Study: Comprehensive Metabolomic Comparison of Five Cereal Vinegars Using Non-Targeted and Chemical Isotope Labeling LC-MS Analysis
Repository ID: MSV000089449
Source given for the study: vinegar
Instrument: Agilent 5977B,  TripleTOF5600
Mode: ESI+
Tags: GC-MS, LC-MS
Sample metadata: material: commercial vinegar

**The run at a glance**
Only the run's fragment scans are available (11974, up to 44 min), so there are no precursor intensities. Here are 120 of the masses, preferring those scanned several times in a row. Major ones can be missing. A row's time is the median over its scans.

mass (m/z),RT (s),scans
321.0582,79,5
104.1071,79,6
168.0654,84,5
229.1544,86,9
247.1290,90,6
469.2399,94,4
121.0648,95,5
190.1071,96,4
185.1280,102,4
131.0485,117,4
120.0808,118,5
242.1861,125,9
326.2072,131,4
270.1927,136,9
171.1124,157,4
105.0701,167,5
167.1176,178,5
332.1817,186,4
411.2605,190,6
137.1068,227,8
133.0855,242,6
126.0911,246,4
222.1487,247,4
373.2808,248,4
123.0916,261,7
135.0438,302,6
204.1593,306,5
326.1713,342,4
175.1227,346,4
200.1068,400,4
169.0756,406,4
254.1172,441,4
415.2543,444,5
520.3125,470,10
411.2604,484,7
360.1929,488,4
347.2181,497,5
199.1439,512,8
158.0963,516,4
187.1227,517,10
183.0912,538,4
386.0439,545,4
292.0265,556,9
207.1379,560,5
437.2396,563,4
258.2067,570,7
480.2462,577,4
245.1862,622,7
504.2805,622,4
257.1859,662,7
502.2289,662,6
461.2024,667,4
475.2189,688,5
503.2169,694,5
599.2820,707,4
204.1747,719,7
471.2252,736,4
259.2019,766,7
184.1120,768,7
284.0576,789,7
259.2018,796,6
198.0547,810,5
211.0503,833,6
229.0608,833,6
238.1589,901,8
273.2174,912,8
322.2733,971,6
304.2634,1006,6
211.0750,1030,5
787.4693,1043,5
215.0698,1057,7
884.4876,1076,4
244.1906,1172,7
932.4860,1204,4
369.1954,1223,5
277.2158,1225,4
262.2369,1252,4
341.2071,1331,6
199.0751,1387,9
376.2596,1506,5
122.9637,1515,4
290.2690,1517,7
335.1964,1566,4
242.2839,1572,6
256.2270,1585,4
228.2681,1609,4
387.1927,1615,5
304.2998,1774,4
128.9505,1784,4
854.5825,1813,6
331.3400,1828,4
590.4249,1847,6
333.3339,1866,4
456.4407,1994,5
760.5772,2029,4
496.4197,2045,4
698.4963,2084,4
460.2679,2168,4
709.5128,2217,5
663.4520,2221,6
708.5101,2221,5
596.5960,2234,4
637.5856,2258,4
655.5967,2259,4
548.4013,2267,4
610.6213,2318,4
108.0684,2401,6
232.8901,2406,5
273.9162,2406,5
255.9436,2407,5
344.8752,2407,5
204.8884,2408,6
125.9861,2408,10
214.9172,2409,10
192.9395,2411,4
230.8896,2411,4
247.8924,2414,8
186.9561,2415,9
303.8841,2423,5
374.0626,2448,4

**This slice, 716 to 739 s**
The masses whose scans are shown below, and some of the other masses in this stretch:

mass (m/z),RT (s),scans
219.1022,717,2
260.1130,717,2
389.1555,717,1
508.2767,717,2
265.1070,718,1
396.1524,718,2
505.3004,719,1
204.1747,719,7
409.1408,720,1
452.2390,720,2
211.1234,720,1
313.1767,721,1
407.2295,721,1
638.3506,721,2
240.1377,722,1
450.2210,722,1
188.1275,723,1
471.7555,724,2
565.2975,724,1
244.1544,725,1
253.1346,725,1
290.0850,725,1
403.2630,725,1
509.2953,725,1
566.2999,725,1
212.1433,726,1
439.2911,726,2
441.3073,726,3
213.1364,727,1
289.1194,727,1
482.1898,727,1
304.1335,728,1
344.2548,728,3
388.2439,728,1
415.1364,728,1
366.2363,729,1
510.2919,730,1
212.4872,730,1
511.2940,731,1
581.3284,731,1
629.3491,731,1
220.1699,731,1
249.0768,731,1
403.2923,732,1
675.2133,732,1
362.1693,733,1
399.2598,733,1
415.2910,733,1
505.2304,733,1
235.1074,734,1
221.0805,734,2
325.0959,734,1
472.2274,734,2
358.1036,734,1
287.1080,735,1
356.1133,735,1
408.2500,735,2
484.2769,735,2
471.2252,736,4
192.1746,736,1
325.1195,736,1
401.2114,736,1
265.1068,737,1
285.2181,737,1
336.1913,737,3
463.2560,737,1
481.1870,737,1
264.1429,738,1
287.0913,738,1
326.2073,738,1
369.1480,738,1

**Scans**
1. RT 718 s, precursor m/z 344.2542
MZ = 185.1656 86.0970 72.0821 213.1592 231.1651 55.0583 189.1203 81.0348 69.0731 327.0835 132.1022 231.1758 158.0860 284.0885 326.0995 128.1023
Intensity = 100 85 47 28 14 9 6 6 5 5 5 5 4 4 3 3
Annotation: Fragments with one fitting formula: 86.0970 C5H12N+, 81.0348 C5H5O+. Commonly read as 86.0970 (leucine or isoleucine immonium), though other structures fit.

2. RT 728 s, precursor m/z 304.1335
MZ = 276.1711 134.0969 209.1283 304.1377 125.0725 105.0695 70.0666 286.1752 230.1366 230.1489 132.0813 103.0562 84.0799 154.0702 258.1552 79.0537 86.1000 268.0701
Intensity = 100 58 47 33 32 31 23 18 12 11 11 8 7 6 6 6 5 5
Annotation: Fragments with one fitting formula: 134.0969 C9H12N+, 132.0813 C9H10N+, 105.0695 C8H9+, 84.0799 C5H10N+, 79.0537 C6H7+.

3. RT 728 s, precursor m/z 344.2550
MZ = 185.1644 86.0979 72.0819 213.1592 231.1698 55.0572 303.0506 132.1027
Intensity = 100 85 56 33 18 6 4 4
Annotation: C17H34N3O4+; most likely C17H33N3O4 as [M+H]+. No structure assigned. Class: Polypeptides.
Fragment ions:
72.0819: C4H10N+
185.1644: C10H21N2O+ (loss of C7H13NO3)
213.1592: C11H21N2O2+ (loss of C6H13NO2)
231.1698: C11H23N2O3+ (loss of C6H11NO)
Candidates for C17H33N3O4 [M+H]+, with the chance of each:
Val-Ile-Ile, CCC(C)C(NC(=O)C(NC(=O)C(N)C(C)C)C(C)CC)C(=O)O: 6%
Val-Ile-Leu, CCC(C)C(NC(=O)C(N)C(C)C)C(=O)NC(CC(C)C)C(=O)O: 4%
Val-Leu-Ile, CCC(C)C(NC(=O)C(CC(C)C)NC(=O)C(N)C(C)C)C(=O)O: 3%
none of these: 87%

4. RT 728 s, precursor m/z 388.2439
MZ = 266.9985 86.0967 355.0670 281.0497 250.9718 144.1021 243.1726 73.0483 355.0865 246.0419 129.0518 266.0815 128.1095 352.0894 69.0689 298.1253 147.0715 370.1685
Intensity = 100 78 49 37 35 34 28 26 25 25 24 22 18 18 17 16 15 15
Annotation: Fragments with one fitting formula: 86.0967 C5H12N+, 69.0689 C5H9+. Commonly read as 86.0967 (leucine or isoleucine immonium), though other structures fit.

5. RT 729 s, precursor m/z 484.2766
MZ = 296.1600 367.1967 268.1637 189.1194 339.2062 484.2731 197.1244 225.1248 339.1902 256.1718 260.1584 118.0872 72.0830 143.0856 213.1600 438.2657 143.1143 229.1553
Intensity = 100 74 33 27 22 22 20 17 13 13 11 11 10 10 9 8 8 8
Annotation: Fragments with one fitting formula: 143.0856 C11H11+, 118.0872 C5H12NO2+.

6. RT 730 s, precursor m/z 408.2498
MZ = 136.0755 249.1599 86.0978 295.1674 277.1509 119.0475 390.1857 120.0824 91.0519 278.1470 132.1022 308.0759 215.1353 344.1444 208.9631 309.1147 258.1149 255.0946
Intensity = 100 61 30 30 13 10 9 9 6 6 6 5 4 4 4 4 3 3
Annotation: Best ion formula, uncertain: C21H34N3O5+. This scan alone may not settle the call.
Fragment ions:
132.1022: C6H14NO2+
136.0755: C8H10NO+
249.1599: C14H21N2O2+ (loss of C7H13NO3)
295.1674: C15H23N2O4+ (loss of C6H11NO)

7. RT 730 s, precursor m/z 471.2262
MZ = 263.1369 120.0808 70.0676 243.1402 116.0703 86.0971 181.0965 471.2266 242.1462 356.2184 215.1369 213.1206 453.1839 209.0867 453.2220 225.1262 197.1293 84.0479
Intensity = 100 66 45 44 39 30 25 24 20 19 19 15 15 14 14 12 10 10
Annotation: C24H31N4O6+; most likely C24H30N4O6 as [M+H]+. No structure assigned. This scan alone may not settle the call.
Fragment ions:
86.0971: C5H12N+
116.0703: C5H10NO2+
120.0808: C8H10N+
181.0965: C9H13N2O2+
197.1293: C10H17N2O2+
213.1206: C5H17N4O5+
471.2266: precursor

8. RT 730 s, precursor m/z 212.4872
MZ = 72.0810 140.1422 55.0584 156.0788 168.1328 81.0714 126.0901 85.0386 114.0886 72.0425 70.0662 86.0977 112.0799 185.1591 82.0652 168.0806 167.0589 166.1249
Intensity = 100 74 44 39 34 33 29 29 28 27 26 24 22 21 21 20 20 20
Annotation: Unknown.

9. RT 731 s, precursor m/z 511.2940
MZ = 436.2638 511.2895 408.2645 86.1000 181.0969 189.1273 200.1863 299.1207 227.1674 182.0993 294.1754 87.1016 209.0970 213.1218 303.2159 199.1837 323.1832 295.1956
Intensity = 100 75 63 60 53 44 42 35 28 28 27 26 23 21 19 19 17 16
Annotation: C24H40N5O7+; most likely C24H39N5O7 as [M+H]+. No structure assigned. Class: Polypeptides. The selected precursor is its M+1 isotope peak.

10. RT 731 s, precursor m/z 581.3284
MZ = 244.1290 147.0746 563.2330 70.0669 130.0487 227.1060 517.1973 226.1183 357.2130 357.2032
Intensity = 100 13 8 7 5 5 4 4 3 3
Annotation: C27H45N6O8+; most likely C27H44N6O8 as [M+H]+. No structure assigned. Class: Polypeptides.
Fragment ions:
227.1060: C15H15O2+
244.1290: C10H18N3O4+

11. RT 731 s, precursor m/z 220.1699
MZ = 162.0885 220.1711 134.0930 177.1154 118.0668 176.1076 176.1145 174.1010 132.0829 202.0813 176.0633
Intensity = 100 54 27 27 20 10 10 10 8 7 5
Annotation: Best ion formula, uncertain: C14H22NO+. Much of the strong signal is not assigned to this ion.

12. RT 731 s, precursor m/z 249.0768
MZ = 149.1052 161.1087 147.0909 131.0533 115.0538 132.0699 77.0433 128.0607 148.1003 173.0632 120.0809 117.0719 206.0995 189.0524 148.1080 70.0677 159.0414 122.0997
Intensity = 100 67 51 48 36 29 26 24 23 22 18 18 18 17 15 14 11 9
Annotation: Fragments with one fitting formula: 115.0538 C9H7+.

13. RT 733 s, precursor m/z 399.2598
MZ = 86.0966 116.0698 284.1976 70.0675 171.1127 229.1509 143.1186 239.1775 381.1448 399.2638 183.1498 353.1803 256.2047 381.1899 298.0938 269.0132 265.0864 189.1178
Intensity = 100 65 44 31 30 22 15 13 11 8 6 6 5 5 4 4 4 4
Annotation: [M+H]+ of C19H34N4O5; a weak lead is Ile-Gly-Leu-Pro, CCC(C)C(N)C(=O)NCC(=O)NC(CC(C)C)C(=O)N1CCCC1C(=O)O or something close to it.
Fragment ions:
86.0966: C5H12N+
143.1186: C7H15N2O+
171.1127: C8H15N2O2+
183.1498: C10H19N2O+
256.2047: C18H26N+
284.1976: C14H26N3O3+ (loss of C5H9NO2)
399.2638: precursor

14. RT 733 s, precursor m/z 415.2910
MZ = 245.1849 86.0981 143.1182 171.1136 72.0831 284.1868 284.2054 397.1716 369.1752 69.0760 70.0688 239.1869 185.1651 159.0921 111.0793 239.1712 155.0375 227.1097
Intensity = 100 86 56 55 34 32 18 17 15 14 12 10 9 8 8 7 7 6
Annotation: C20H39N4O5+; most likely C20H38N4O5 as [M+H]+. No structure assigned.
Fragment ions:
143.1182: C7H15N2O+
159.0921: C10H11N2+
171.1136: C8H15N2O2+
185.1651: C10H21N2O+
239.1712: C8H23N4O4+ (loss of C12H16O)
239.1869: C12H23N4O+ (loss of C8H16O4)
245.1849: C12H25N2O3+ (loss of C8H14N2O2)
284.1868: C15H26NO4+ (loss of C5H13N3O)

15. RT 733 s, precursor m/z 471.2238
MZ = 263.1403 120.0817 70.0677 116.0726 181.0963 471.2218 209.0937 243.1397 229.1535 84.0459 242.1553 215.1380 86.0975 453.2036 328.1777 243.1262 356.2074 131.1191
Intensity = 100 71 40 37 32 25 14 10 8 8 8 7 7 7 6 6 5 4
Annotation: C24H31N4O6+; most likely C24H30N4O6 as [M+H]+. No structure assigned. Class: Polypeptides.
Fragment ions:
86.0975: C5H12N+
120.0817: C8H10N+
131.1191: C6H15N2O+
181.0963: C9H13N2O2+
209.0937: C10H13N2O3+
215.1380: C10H19N2O3+
229.1535: C11H21N2O3+
242.1553: C16H20NO+
243.1397: C16H19O2+
263.1403: C14H19N2O3+
328.1777: C16H26NO6+ (loss of C8H5N3)
471.2218: precursor
Candidates, with the chance of each:
O=C1CCC(C(=O)N2CCCC2C(=O)NC(Cc2ccccc2)C(=O)N2CCCC2C(=O)O)N1 as [M+H]+ (in silico): 7%
O=C1CCC(C(=O)N2CCCC2C(=O)N2CCCC2C(=O)NC(Cc2ccccc2)C(=O)O)N1 as [M+H]+ (in silico): 5%
NC(CCC(=O)O)C(=O)N1CCCC1C(=O)NC(Cc1ccccc1)C(=O)N1CCCC1C(=O)O as [M+H-H2O]+ (in silico): 3%
none of these: 85%

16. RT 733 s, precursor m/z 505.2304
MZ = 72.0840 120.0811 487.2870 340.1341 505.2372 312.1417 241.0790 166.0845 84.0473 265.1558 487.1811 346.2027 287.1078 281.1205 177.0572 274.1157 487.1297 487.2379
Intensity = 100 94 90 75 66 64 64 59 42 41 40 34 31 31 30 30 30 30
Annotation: Fragments with one fitting formula: 120.0811 C8H10N+. Commonly read as 120.0811 (phenylalanine immonium), though other structures fit.

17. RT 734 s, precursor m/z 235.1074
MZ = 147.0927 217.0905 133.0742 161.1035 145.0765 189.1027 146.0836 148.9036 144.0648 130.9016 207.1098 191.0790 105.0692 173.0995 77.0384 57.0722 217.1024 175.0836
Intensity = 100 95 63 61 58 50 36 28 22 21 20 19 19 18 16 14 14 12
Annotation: Neutral losses: CH2O2 to 189.1027. Fragments with one fitting formula: 77.0384 C6H5+.

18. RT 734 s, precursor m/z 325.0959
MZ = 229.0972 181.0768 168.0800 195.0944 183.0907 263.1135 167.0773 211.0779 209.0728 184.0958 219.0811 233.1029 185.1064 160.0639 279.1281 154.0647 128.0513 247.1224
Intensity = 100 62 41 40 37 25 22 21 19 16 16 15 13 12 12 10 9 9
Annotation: Candidate ion formulas, none certain: C13H17N4O4S+, score 0.38.

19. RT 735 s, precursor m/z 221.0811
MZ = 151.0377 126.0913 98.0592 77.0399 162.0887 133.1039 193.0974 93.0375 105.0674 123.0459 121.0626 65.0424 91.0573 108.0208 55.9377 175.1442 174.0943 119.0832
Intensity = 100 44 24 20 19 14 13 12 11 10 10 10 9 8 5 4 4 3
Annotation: The ion is C12H13O4+. This scan alone may not settle the call. Much of the strong signal is not assigned to this ion.

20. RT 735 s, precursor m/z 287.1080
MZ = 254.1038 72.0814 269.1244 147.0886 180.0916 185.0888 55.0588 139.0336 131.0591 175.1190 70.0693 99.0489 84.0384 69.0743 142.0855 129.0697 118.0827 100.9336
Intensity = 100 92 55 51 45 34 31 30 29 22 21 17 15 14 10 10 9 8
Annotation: Fragments with one fitting formula: 129.0697 C10H9+, 72.0814 C4H10N+.

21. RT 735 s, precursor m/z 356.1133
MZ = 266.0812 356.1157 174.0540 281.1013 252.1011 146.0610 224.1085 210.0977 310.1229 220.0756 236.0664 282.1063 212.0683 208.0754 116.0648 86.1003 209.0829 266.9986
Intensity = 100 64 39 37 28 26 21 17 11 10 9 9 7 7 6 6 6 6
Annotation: C19H18NO6+; most likely C19H17NO6 as [M+H]+. No structure assigned.
Fragment ions:
146.0610: C9H8NO+
174.0540: C10H8NO2+ (loss of C9H10O4)
208.0754: C14H10NO+ (loss of C5H8O5)
220.0756: C15H10NO+ (loss of C4H8O5)
224.1085: C15H14NO+ (loss of C4H4O5)
252.1011: C16H14NO2+ (loss of C3H4O4)
266.0812: C16H12NO3+ (loss of C3H6O3)
356.1157: precursor

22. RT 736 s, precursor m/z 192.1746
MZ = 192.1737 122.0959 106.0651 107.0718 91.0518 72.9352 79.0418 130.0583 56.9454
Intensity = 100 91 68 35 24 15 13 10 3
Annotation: The ion is C13H22N+.
Fragment ions:
79.0418: C5H5N+•
106.0651: C7H8N+ (loss of C6H14)
122.0959: C8H12N+ (loss of C5H10)
192.1737: precursor

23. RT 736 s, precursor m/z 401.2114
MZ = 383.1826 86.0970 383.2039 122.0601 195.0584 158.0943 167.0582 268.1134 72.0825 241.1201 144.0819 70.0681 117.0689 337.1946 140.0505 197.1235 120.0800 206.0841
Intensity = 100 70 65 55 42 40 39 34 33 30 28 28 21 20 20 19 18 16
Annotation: Neutral losses: H2O to 383.2039, CH2O2 + H2O to 337.1946. Fragments with one fitting formula: 144.0819 C10H10N+, 86.0970 C5H12N+. Commonly read as 86.0970 (leucine or isoleucine immonium), though other structures fit.

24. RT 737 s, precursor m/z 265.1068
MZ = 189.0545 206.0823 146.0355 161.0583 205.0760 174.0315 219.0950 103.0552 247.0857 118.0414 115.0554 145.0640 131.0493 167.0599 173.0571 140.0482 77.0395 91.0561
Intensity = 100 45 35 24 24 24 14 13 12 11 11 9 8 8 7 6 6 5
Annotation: C14H17O5+; most likely C14H16O5 as [M+H]+. No structure assigned.
Fragment ions:
77.0395: C6H5+ (loss of C8H12O5)
103.0552: C8H7+ (loss of C6H10O5)
115.0554: C9H7+ (loss of C5H10O5)
118.0414: C8H6O+•
131.0493: C9H7O+ (loss of C5H10O4)
145.0640: C10H9O+ (loss of C4H8O4)
146.0355: C9H6O2+•
174.0315: C10H6O3+•
189.0545: C11H9O3+ (loss of C3H8O2)

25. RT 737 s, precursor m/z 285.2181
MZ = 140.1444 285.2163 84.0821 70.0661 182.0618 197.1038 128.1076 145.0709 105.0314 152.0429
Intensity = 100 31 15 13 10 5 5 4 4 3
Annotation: C15H29N2O3+; most likely C15H28N2O3 as [M+H]+. No structure assigned. Class: Carboxylic acids and derivatives.
Fragment ions:
70.0661: C4H8N+
128.1076: C7H14NO+ (loss of C8H15NO2)
140.1444: C9H18N+ (loss of C6H11NO3)
285.2163: precursor
Candidates for C15H28N2O3 [M+H]+, with the chance of each:
CCCCCN1CCCC1C(=O)NC(C(=O)O)C(C)C: 9%
CCCCCC=CCNCC(=O)NC(C(=O)O)C(C)C (in silico): 5%
none of these: 86%

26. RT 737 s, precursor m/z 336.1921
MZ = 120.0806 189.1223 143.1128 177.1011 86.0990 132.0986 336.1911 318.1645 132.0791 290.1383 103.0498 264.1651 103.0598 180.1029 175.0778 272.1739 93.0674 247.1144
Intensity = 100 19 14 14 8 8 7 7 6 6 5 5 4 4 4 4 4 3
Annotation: C17H26N3O4+; most likely C17H25N3O4 as [M+H]+. No structure assigned. Class: Polypeptides.
Fragment ions:
103.0498: C3H7N2O2+
120.0806: C8H10N+
290.1383: C16H20NO4+ (loss of CH6N2)
336.1911: precursor
Candidates for C17H25N3O4 [M+H]+, with the chance of each:
Phe-Gly-Leu, CC(C)CC(NC(=O)CNC(=O)C(N)Cc1ccccc1)C(=O)O: 46%
Phe-Gly-Ile, CCC(C)C(NC(=O)CNC(=O)C(N)Cc1ccccc1)C(=O)O: 5%
none of these: 49%

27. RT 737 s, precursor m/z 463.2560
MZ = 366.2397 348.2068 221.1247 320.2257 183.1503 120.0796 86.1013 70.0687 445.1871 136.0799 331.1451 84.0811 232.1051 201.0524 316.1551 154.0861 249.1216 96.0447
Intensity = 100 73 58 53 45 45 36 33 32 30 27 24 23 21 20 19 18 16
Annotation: Fragments with one fitting formula: 84.0811 C5H10N+. Commonly read as 84.0811 (lysine or pipecolate immonium), though other structures fit.

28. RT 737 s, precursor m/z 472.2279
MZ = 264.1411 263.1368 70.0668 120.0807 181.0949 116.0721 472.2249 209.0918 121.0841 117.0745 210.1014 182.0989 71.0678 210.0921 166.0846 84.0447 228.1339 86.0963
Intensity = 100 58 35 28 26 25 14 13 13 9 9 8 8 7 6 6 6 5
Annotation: Best ion formula, uncertain: C24H31N4O6+. The selected precursor is its M+1 isotope peak.

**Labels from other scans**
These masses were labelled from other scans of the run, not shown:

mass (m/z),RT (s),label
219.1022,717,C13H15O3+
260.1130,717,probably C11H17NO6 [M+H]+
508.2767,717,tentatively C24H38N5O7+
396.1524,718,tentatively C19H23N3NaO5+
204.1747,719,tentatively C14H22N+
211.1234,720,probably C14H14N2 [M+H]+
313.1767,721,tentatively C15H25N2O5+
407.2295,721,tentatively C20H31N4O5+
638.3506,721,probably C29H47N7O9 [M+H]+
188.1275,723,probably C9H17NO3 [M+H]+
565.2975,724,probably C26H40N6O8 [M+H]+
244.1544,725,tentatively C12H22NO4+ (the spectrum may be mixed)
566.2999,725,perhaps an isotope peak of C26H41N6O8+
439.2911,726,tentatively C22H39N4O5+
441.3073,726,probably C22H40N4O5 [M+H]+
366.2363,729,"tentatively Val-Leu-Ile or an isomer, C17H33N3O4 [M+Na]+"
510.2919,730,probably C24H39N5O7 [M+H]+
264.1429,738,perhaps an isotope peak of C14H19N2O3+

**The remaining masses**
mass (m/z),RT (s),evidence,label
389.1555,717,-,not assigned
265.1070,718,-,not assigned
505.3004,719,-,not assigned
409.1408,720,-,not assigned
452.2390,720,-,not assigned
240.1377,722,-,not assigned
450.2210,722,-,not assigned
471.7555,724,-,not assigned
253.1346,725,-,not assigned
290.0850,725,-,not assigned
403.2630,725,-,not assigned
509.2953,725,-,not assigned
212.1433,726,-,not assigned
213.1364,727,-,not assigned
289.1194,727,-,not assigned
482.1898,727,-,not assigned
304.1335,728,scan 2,not assigned
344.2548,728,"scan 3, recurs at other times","probably C17H33N3O4 [M+H]+ (perhaps background, or a peak's tail)"
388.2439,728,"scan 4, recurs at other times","not assigned (perhaps background, or a peak's tail)"
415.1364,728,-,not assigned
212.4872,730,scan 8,not assigned
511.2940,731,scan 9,perhaps an isotope peak of C24H40N5O7+
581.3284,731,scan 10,probably C27H44N6O8 [M+H]+
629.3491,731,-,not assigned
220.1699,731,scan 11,tentatively C14H22NO+ (the spectrum may be mixed)
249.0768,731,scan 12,not assigned
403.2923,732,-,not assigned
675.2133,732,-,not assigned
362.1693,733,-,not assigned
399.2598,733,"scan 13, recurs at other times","tentatively Ile-Gly-Leu-Pro or an isomer, C19H34N4O5 [M+H]+ (perhaps background, or a peak's tail)"
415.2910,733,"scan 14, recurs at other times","probably C20H38N4O5 [M+H]+ (perhaps background, or a peak's tail)"
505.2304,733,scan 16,not assigned
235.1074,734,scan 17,not assigned
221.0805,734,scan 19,probably C12H13O4+ (the spectrum may be mixed)
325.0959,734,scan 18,not assigned
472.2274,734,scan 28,perhaps an isotope peak of C24H31N4O6+
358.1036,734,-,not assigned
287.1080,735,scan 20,not assigned
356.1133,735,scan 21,probably C19H17NO6 [M+H]+
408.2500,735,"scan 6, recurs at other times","tentatively C21H34N3O5+ (perhaps background, or a peak's tail)"
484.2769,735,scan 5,not assigned
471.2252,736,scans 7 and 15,probably C24H30N4O6 [M+H]+
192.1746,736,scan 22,C13H22N+
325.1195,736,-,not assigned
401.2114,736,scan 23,not assigned
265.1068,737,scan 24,probably C14H16O5 [M+H]+
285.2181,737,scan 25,probably C15H28N2O3 [M+H]+
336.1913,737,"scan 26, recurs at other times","probably C17H25N3O4 [M+H]+ (perhaps background, or a peak's tail)"
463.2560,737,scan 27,not assigned
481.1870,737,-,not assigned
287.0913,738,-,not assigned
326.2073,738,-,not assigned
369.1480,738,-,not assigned